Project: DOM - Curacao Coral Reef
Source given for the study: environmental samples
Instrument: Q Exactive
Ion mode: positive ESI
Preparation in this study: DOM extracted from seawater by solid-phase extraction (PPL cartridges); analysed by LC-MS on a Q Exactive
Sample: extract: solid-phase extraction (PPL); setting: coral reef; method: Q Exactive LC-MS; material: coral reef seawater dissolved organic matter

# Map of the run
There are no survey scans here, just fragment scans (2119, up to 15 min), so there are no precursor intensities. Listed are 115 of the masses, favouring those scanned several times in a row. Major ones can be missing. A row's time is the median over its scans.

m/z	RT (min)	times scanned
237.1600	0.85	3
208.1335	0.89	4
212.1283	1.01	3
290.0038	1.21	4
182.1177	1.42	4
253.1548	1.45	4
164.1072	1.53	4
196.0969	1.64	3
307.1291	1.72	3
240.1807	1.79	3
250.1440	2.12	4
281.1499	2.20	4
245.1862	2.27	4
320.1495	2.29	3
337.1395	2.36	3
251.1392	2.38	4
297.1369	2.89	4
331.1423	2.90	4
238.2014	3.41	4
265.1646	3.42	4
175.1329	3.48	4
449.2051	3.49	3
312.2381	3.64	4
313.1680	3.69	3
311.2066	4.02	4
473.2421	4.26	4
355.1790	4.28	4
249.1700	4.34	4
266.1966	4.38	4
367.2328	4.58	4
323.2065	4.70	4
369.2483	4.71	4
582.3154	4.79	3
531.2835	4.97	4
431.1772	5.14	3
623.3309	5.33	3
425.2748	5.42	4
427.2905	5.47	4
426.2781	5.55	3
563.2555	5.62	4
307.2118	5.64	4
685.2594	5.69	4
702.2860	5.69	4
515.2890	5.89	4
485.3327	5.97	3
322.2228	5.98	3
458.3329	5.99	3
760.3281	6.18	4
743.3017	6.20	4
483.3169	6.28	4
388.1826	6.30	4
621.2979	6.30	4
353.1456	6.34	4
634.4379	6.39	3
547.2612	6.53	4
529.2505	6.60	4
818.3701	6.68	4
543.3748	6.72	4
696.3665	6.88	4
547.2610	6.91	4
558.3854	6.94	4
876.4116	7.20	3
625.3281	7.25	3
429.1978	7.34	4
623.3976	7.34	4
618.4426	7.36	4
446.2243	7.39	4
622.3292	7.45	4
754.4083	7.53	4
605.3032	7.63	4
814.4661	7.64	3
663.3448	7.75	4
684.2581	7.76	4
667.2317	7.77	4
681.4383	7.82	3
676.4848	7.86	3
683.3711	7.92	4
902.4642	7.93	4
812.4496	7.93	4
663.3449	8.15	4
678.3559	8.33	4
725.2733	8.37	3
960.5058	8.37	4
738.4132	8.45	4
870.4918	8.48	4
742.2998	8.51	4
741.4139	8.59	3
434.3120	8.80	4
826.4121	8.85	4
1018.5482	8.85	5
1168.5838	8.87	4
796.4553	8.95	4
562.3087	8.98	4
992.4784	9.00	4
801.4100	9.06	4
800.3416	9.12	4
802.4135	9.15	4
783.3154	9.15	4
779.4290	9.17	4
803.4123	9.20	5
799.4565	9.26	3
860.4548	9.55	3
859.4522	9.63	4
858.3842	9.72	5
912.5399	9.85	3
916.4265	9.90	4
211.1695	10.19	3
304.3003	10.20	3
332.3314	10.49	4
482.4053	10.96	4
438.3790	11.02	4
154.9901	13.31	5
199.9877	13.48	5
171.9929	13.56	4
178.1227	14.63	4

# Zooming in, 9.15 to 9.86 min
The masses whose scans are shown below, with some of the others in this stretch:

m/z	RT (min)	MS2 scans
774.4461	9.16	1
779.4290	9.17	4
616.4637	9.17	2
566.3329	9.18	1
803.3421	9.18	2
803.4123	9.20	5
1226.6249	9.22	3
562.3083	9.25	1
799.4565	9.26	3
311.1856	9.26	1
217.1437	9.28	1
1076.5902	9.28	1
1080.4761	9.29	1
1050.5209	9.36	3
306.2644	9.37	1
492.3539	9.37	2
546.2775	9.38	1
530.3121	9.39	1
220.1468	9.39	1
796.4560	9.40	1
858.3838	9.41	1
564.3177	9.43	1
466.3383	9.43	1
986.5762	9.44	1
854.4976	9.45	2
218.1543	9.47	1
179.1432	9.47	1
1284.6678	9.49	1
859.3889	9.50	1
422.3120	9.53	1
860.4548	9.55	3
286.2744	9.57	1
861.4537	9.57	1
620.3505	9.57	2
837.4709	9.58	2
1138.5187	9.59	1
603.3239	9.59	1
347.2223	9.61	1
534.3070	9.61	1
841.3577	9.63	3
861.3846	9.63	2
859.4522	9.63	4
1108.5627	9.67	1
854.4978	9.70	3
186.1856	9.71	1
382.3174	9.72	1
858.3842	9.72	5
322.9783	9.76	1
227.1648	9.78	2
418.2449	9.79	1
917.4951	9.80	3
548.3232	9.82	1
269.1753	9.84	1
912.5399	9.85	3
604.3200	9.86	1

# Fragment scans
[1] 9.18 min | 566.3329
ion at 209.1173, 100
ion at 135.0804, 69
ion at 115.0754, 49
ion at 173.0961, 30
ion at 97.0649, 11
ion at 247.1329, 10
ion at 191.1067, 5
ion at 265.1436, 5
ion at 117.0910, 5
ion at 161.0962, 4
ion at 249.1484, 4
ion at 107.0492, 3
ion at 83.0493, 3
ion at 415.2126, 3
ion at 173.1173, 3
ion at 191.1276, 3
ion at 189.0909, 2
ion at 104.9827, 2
Best ion formula, uncertain: C30H48NO9+.
Annotated peaks:
  265.1436 C15H21O4+
  247.1329 C15H19O3+
  209.1173 C12H17O3+
  191.1067 C12H15O2+
  173.0961 C12H13O+
  161.0962 C11H13O+
  135.0804 C9H11O+
  117.0910 C6H13O2+
  115.0754 C6H11O2+
  97.0649 C6H9O+

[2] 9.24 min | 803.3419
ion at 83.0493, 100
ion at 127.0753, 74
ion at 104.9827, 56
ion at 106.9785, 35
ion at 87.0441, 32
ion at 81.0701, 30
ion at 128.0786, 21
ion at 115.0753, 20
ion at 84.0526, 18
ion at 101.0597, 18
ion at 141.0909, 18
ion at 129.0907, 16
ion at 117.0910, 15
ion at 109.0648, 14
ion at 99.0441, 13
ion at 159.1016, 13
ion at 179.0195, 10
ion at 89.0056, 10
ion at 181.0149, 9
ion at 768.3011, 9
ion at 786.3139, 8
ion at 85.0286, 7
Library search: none. No confident formula. Fragments with one fitting formula: 159.1016 C8H15O3+, 141.0909 C8H13O2+, 129.0907 C7H13O2+, 127.0753 C7H11O2+, 117.0910 C6H13O2+, 115.0753 C6H11O2+, 109.0648 C7H9O+, 101.0597 C5H9O2+, 99.0441 C5H7O2+, 87.0441 C4H7O2+, 85.0286 C4H5O2+, 83.0493 C5H7O+, 81.0701 C6H9+.

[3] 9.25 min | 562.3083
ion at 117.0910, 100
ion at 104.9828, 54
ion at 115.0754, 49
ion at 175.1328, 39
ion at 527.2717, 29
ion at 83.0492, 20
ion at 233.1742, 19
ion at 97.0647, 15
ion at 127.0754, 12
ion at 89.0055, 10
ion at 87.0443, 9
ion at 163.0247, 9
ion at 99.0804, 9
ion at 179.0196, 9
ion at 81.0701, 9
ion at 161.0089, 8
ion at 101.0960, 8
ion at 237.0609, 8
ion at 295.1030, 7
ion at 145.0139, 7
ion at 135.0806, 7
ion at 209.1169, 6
Best ion formula, uncertain: C24H52NO9S2+.
Annotated peaks:
  527.2717 C24H47O8S2+ (H2O + NH3 lost)
  233.1742 C12H25O4+
  209.1169 C12H17O3+
  175.1328 C9H19O3+
  135.0806 C9H11O+
  127.0754 C7H11O2+
  117.0910 C6H13O2+
  115.0754 C6H11O2+
  101.0960 C6H13O+
  99.0804 C6H11O+
  97.0647 C6H9O+
  89.0055 C3H5OS+
  87.0443 C4H7O2+
  83.0492 C5H7O+
  81.0701 C6H9+

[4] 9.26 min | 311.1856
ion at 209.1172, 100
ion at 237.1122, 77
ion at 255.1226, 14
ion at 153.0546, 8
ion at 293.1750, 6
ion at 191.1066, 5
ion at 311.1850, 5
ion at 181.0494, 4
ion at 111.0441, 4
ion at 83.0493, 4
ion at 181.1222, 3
Likely formula C17H26O5 ([M+H]+, ion C17H27O5+).
Annotated peaks:
  311.1850 C17H27O5+ precursor
  293.1750 C17H25O4+ (H2O lost)
  255.1226 C13H19O5+ (C4H8 lost)
  237.1122 C13H17O4+ (C4H10O lost)
  209.1172 C12H17O3+
  191.1066 C12H15O2+
  181.0494 C9H9O4+
  153.0546 C8H9O3+
  111.0441 C6H7O2+
  83.0493 C5H7O+

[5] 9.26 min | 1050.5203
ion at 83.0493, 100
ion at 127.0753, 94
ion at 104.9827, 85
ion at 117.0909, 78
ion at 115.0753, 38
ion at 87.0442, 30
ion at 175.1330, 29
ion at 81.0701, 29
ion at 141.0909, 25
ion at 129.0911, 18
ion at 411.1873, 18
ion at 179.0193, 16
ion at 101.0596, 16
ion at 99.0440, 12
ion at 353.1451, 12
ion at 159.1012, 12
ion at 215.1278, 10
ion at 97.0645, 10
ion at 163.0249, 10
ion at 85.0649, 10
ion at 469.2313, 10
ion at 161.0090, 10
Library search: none. No confident formula. Fragments with one fitting formula: 141.0909 C8H13O2+, 129.0911 C7H13O2+, 127.0753 C7H11O2+, 117.0909 C6H13O2+, 115.0753 C6H11O2+, 101.0596 C5H9O2+, 99.0440 C5H7O2+, 97.0645 C6H9O+, 87.0442 C4H7O2+, 85.0649 C5H9O+, 83.0493 C5H7O+, 81.0701 C6H9+.

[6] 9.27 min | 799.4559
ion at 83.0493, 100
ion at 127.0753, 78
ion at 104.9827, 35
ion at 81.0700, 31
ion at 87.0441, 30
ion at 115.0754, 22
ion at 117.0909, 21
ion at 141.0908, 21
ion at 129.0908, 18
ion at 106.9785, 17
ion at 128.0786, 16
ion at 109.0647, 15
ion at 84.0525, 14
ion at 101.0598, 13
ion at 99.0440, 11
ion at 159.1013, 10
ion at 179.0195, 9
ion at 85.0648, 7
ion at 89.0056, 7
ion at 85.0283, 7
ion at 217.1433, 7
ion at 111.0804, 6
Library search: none. No confident formula. Fragments with one fitting formula: 159.1013 C8H15O3+, 141.0908 C8H13O2+, 129.0908 C7H13O2+, 127.0753 C7H11O2+, 117.0909 C6H13O2+, 115.0754 C6H11O2+, 111.0804 C7H11O+, 109.0647 C7H9O+, 101.0598 C5H9O2+, 99.0440 C5H7O2+, 87.0441 C4H7O2+, 85.0648 C5H9O+, 85.0283 C4H5O2+, 83.0493 C5H7O+, 81.0700 C6H9+.

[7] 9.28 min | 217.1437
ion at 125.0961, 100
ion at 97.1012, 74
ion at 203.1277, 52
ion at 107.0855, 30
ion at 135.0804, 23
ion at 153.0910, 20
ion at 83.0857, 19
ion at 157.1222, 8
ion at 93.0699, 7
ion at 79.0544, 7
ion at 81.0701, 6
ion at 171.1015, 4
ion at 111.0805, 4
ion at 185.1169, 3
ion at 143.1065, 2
[M+H]+ of C11H20O4, probably Dimethyl azelate, COC(=O)CCCCCCCC(=O)OC. Class: Fatty Acyls.
Annotated peaks:
  203.1277 C10H19O4+ (CH2 lost)
  157.1222 C9H17O2+ from *CCCCCCCC(=O)OC
  153.0910 C9H13O2+
  135.0804 C9H11O+
  125.0961 C8H13O+ (C3H8O3 lost)
  107.0855 C8H11+
  97.1012 C7H13+
  93.0699 C7H9+
  83.0857 C6H11+
  81.0701 C6H9+
  79.0544 C6H7+
Ranked candidates for C11H20O4 [M+H]+:
  Dimethyl azelate, COC(=O)CCCCCCCC(=O)OC (0.71)
  10-Methoxy-10-oxodecanoic acid, COC(=O)CCCCCCCCC(=O)O (0.04)
  not listed (0.25)

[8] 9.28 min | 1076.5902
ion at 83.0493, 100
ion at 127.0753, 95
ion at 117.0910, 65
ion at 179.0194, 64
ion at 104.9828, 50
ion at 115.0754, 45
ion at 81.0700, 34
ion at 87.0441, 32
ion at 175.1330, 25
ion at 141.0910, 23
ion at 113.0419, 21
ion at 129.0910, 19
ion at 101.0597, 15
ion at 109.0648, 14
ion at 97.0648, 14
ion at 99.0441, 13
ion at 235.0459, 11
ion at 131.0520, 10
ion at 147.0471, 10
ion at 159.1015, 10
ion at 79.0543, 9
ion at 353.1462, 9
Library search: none. No confident formula. Fragments with one fitting formula: 159.1015 C8H15O3+, 141.0910 C8H13O2+, 129.0910 C7H13O2+, 127.0753 C7H11O2+, 117.0910 C6H13O2+, 115.0754 C6H11O2+, 109.0648 C7H9O+, 101.0597 C5H9O2+, 99.0441 C5H7O2+, 97.0648 C6H9O+, 87.0441 C4H7O2+, 83.0493 C5H7O+, 81.0700 C6H9+, 79.0543 C6H7+.

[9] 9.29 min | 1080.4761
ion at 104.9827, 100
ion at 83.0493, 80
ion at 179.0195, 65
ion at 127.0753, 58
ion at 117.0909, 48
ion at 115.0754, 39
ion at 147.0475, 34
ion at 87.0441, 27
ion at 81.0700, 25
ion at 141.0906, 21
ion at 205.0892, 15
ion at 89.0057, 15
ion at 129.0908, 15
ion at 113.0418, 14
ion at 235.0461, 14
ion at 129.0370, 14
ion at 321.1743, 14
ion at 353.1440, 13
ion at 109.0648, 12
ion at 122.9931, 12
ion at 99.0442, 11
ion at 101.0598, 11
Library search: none. No confident formula. Fragments with one fitting formula: 129.0908 C7H13O2+, 127.0753 C7H11O2+, 117.0909 C6H13O2+, 115.0754 C6H11O2+, 109.0648 C7H9O+, 101.0598 C5H9O2+, 99.0442 C5H7O2+, 87.0441 C4H7O2+, 83.0493 C5H7O+, 81.0700 C6H9+.

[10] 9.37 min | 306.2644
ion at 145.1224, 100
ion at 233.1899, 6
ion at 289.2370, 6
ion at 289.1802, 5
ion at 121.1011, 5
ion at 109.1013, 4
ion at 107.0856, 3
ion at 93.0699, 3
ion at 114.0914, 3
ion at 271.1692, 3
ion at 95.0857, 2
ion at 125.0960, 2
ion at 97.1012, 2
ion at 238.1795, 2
Best ion formula, uncertain: C16H36NO4+.
Annotated peaks:
  289.2370 C16H33O4+ (NH3 lost)
  145.1224 C8H17O2+
  121.1011 C9H13+

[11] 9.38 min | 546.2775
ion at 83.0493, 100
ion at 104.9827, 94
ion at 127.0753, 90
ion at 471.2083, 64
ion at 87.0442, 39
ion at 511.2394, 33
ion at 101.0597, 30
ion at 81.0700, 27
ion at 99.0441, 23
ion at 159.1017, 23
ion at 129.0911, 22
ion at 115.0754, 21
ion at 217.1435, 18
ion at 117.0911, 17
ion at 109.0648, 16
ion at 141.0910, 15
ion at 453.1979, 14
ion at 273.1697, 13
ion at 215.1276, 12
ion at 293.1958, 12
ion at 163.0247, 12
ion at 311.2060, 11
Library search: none. No confident formula. Losses from the precursor: H2O + NH3 to 511.2394. Fragments with one fitting formula: 159.1017 C8H15O3+, 141.0910 C8H13O2+, 129.0911 C7H13O2+, 127.0753 C7H11O2+, 117.0911 C6H13O2+, 115.0754 C6H11O2+, 109.0648 C7H9O+, 101.0597 C5H9O2+, 99.0441 C5H7O2+, 87.0442 C4H7O2+, 83.0493 C5H7O+, 81.0700 C6H9+.

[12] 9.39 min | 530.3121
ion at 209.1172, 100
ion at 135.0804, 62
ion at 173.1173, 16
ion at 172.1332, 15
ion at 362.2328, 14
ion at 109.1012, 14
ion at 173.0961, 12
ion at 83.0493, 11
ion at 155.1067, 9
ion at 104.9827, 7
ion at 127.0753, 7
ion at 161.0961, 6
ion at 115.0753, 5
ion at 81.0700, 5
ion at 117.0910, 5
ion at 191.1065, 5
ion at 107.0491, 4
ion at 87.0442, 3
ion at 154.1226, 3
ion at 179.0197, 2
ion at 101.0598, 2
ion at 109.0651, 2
Best ion formula, uncertain: C30H44NO7+.
Annotated peaks:
  362.2328 C21H32NO4+
  209.1172 C12H17O3+
  191.1065 C12H15O2+
  173.1173 C9H17O3+
  173.0961 C12H13O+
  172.1332 C9H18NO2+
  161.0961 C11H13O+
  155.1067 C9H15O2+
  135.0804 C9H11O+
  127.0753 C7H11O2+
  117.0910 C6H13O2+
  115.0753 C6H11O2+
  109.1012 C8H13+
  104.9827 C2HO5+
  83.0493 C5H7O+
  81.0700 C6H9+

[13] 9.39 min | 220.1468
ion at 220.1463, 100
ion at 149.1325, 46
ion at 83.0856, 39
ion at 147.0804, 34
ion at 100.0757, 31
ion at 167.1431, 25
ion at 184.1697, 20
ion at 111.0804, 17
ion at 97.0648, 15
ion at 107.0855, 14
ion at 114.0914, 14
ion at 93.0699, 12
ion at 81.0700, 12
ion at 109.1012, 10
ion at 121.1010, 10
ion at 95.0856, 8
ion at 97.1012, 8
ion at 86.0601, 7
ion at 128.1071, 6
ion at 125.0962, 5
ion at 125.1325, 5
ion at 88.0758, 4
Best ion formula, uncertain: C11H23ClNO+.
Annotated peaks:
  220.1463 C11H23ClNO+ precursor
  184.1697 C11H22NO+ (HCl lost)
  128.1071 C7H14NO+ (C4H9Cl lost)
  125.1325 C9H17+ (C2H6ClNO lost)
  114.0914 C6H12NO+
  111.0804 C7H11O+
  109.1012 C8H13+
  107.0855 C8H11+
  100.0757 C5H10NO+
  97.1012 C7H13+
  97.0648 C6H9O+
  95.0856 C7H11+
  93.0699 C7H9+
  88.0758 C4H10NO+
  86.0601 C4H8NO+
  83.0856 C6H11+
  81.0700 C6H9+

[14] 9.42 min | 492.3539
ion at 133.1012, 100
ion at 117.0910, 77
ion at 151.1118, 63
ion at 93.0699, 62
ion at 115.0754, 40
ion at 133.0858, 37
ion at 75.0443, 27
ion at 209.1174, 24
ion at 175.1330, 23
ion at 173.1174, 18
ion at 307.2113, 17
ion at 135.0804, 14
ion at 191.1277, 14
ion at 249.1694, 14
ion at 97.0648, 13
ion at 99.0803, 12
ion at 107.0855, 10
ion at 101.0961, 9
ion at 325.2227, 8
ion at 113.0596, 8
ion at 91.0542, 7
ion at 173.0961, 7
Likely formula C25H46O8 ([M+NH4]+, ion C25H50NO8+).
Annotated peaks:
  325.2227 C15H33O7+
  307.2113 C15H31O6+
  249.1694 C12H25O5+
  209.1174 C12H17O3+
  191.1277 C9H19O4+
  175.1330 C9H19O3+
  173.1174 C9H17O3+
  173.0961 C12H13O+
  151.1118 C10H15O+
  135.0804 C9H11O+
  133.1012 C10H13+
  133.0858 C6H13O3+
  117.0910 C6H13O2+
  115.0754 C6H11O2+
  113.0596 C6H9O2+
  107.0855 C8H11+
  101.0961 C6H13O+
  99.0803 C6H11O+
  97.0648 C6H9O+
  93.0699 C7H9+
  91.0542 C7H7+
  75.0443 C3H7O2+

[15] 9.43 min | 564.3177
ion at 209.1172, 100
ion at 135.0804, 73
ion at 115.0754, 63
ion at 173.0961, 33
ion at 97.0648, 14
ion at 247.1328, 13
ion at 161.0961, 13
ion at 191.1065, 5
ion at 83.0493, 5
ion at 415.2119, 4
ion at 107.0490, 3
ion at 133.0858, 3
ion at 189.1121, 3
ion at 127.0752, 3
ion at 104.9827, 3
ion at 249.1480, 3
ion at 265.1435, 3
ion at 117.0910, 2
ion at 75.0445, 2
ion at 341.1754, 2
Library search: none. Candidate ion formulas, none certain: C30H46NO9+ 0.86. Under C30H46NO9+: peaks explained: 247.1328 C15H19O3+, 209.1172 C12H17O3+, 191.1065 C12H15O2+, 173.0961 C12H13O+, 161.0961 C11H13O+, 135.0804 C9H11O+, 115.0754 C6H11O2+, 97.0648 C6H9O+, 83.0493 C5H7O+.

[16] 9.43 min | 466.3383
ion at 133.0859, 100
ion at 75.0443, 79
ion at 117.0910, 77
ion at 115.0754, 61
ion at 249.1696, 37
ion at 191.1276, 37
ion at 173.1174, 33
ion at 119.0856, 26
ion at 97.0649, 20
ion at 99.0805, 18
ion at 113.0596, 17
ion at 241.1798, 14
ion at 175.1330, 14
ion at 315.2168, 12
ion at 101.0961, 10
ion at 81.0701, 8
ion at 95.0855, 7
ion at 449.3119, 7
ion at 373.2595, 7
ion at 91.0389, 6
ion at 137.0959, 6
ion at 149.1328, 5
Likely formula C23H44O8 ([M+NH4]+, ion C23H48NO8+).
Annotated peaks:
  449.3119 C23H45O8+ (NH3 lost)
  373.2595 C20H37O6+
  249.1696 C12H25O5+
  241.1798 C14H25O3+
  191.1276 C9H19O4+
  175.1330 C9H19O3+
  173.1174 C9H17O3+
  149.1328 C11H17+
  137.0959 C9H13O+
  133.0859 C6H13O3+
  119.0856 C9H11+
  117.0910 C6H13O2+
  115.0754 C6H11O2+
  113.0596 C6H9O2+
  101.0961 C6H13O+
  99.0805 C6H11O+
  97.0649 C6H9O+
  95.0855 C7H11+
  91.0389 C3H7O3+
  81.0701 C6H9+
  75.0443 C3H7O2+

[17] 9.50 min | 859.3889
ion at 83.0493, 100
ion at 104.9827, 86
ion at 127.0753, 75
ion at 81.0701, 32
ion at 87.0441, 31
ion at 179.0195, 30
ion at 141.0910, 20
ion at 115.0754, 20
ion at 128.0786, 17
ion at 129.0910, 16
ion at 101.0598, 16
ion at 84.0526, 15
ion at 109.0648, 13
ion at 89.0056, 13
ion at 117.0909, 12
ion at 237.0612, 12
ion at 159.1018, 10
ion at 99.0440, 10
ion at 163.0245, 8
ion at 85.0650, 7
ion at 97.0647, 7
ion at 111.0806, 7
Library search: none. No confident formula. Fragments with one fitting formula: 159.1018 C8H15O3+, 141.0910 C8H13O2+, 129.0910 C7H13O2+, 127.0753 C7H11O2+, 117.0909 C6H13O2+, 115.0754 C6H11O2+, 111.0806 C7H11O+, 109.0648 C7H9O+, 101.0598 C5H9O2+, 99.0440 C5H7O2+, 97.0647 C6H9O+, 87.0441 C4H7O2+, 85.0650 C5H9O+, 83.0493 C5H7O+, 81.0701 C6H9+.

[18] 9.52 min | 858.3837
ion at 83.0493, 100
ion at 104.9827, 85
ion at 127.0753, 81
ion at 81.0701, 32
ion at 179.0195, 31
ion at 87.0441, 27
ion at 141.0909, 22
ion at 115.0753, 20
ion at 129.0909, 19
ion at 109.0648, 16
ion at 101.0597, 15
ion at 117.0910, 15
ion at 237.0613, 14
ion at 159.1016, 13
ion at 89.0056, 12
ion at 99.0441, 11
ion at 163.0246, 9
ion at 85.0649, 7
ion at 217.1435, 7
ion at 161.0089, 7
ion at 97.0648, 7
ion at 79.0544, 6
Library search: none. No confident formula. Fragments with one fitting formula: 159.1016 C8H15O3+, 141.0909 C8H13O2+, 129.0909 C7H13O2+, 127.0753 C7H11O2+, 117.0910 C6H13O2+, 115.0753 C6H11O2+, 109.0648 C7H9O+, 101.0597 C5H9O2+, 99.0441 C5H7O2+, 97.0648 C6H9O+, 87.0441 C4H7O2+, 85.0649 C5H9O+, 83.0493 C5H7O+, 81.0701 C6H9+, 79.0544 C6H7+.

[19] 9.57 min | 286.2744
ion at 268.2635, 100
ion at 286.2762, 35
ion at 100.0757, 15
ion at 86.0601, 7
Likely formula C17H35NO2 ([M+H]+, ion C17H36NO2+).
Annotated peaks:
  286.2762 C17H36NO2+ precursor
  268.2635 C17H34NO+ (H2O lost)
  100.0757 C5H10NO+
  86.0601 C4H8NO+

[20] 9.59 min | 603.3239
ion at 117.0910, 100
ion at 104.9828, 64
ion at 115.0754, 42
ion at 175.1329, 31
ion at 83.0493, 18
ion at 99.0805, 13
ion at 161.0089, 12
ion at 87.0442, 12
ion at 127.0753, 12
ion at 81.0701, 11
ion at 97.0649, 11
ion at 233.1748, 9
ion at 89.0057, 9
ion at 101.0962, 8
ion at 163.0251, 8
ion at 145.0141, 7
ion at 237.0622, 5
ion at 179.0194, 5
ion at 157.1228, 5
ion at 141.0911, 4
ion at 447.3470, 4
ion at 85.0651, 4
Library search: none. Candidate ion formulas, none certain: C27H55O10S2+ 0.10. Fragments with one fitting formula: 127.0753 C7H11O2+, 117.0910 C6H13O2+, 115.0754 C6H11O2+, 101.0962 C6H13O+, 99.0805 C6H11O+, 97.0649 C6H9O+, 87.0442 C4H7O2+, 83.0493 C5H7O+, 81.0701 C6H9+.

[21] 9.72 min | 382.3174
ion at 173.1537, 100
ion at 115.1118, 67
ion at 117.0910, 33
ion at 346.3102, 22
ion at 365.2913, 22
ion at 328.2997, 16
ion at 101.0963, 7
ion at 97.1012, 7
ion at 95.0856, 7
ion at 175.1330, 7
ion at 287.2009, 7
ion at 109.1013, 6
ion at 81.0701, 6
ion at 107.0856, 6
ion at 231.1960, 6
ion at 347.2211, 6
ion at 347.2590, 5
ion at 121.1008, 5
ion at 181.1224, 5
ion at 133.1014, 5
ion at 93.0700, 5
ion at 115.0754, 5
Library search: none. No confident formula. Losses from the precursor: NH3 to 365.2913. Fragments with one fitting formula: 173.1537 C10H21O2+, 117.0910 C6H13O2+, 115.1118 C7H15O+, 109.1013 C8H13+, 107.0856 C8H11+, 101.0963 C6H13O+, 97.1012 C7H13+, 95.0856 C7H11+, 81.0701 C6H9+.

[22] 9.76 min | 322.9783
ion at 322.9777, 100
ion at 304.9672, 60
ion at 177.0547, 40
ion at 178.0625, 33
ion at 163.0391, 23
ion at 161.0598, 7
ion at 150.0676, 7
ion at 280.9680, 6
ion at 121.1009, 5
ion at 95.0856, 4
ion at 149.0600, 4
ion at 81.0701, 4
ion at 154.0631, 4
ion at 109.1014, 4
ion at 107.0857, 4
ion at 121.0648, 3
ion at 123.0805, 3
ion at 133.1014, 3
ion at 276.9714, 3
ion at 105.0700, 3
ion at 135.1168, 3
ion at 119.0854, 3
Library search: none. No confident formula. Losses from the precursor: H2O to 304.9672, C2H2O to 280.9680. Fragments with one fitting formula: 121.1009 C9H13+, 121.0648 C8H9O+, 109.1014 C8H13+, 107.0857 C8H11+, 95.0856 C7H11+, 81.0701 C6H9+.

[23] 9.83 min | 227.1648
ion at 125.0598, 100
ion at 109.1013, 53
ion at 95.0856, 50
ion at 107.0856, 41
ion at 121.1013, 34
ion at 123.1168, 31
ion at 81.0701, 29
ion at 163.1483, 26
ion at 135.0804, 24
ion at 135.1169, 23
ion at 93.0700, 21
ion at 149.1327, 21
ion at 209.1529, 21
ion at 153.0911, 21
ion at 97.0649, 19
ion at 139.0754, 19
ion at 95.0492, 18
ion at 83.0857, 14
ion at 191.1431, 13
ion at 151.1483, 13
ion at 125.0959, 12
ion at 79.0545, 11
Ion formula C13H23O3+; adduct and structure open.
Annotated peaks:
  209.1529 C13H21O2+ (H2O lost)
  191.1431 C13H19O+ (2 H2O lost)
  163.1483 C12H19+ (CH2O2 + H2O lost)
  153.0911 C9H13O2+ (C4H10O lost)
  151.1483 C11H19+ (C2H4O3 lost)
  149.1327 C11H17+ (C2H6O3 lost)
  139.0754 C8H11O2+ (C5H12O lost)
  135.1169 C10H15+ (C3H8O3 lost)
  125.0959 C8H13O+
  125.0598 C7H9O2+
  123.1168 C9H15+
  121.1013 C9H13+
  109.1013 C8H13+
  107.0856 C8H11+
  97.0649 C6H9O+
  95.0856 C7H11+
  95.0492 C6H7O+
  93.0700 C7H9+
  83.0857 C6H11+
  81.0701 C6H9+
  79.0545 C6H7+

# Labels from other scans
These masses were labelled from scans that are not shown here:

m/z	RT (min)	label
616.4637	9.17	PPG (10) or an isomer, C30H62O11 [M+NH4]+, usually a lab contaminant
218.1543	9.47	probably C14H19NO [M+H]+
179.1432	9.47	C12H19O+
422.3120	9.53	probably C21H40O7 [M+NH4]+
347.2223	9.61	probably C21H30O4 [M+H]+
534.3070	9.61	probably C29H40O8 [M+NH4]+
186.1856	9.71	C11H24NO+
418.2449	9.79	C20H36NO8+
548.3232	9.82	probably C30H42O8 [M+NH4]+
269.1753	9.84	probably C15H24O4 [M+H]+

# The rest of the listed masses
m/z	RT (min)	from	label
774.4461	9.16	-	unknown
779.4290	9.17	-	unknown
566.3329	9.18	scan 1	tentatively C30H48NO9+
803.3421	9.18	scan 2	unknown
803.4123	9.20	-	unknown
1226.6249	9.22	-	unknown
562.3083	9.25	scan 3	tentatively C24H52NO9S2+
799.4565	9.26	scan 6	unknown
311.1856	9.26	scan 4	probably C17H26O5 [M+H]+
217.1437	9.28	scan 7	likely Dimethyl azelate, C11H20O4 [M+H]+
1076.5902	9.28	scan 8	unknown
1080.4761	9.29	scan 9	unknown
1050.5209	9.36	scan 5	unknown
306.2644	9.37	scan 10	tentatively C16H36NO4+
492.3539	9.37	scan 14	probably C25H46O8 [M+NH4]+
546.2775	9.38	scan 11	unknown
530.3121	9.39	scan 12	tentatively C30H44NO7+
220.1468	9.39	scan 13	tentatively C11H23ClNO+
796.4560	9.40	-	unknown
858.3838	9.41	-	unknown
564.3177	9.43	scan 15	unknown
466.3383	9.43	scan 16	probably C23H44O8 [M+NH4]+
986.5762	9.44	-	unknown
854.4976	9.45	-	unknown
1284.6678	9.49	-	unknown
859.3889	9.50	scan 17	unknown
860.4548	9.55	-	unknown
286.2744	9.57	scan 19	probably C17H35NO2 [M+H]+
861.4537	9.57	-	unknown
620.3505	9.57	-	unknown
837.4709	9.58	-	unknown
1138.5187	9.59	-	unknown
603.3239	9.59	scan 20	unknown
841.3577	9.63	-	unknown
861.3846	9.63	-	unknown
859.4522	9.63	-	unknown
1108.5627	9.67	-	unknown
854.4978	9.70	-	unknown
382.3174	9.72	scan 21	unknown
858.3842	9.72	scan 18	unknown
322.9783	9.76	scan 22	unknown
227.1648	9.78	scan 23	C13H23O3+
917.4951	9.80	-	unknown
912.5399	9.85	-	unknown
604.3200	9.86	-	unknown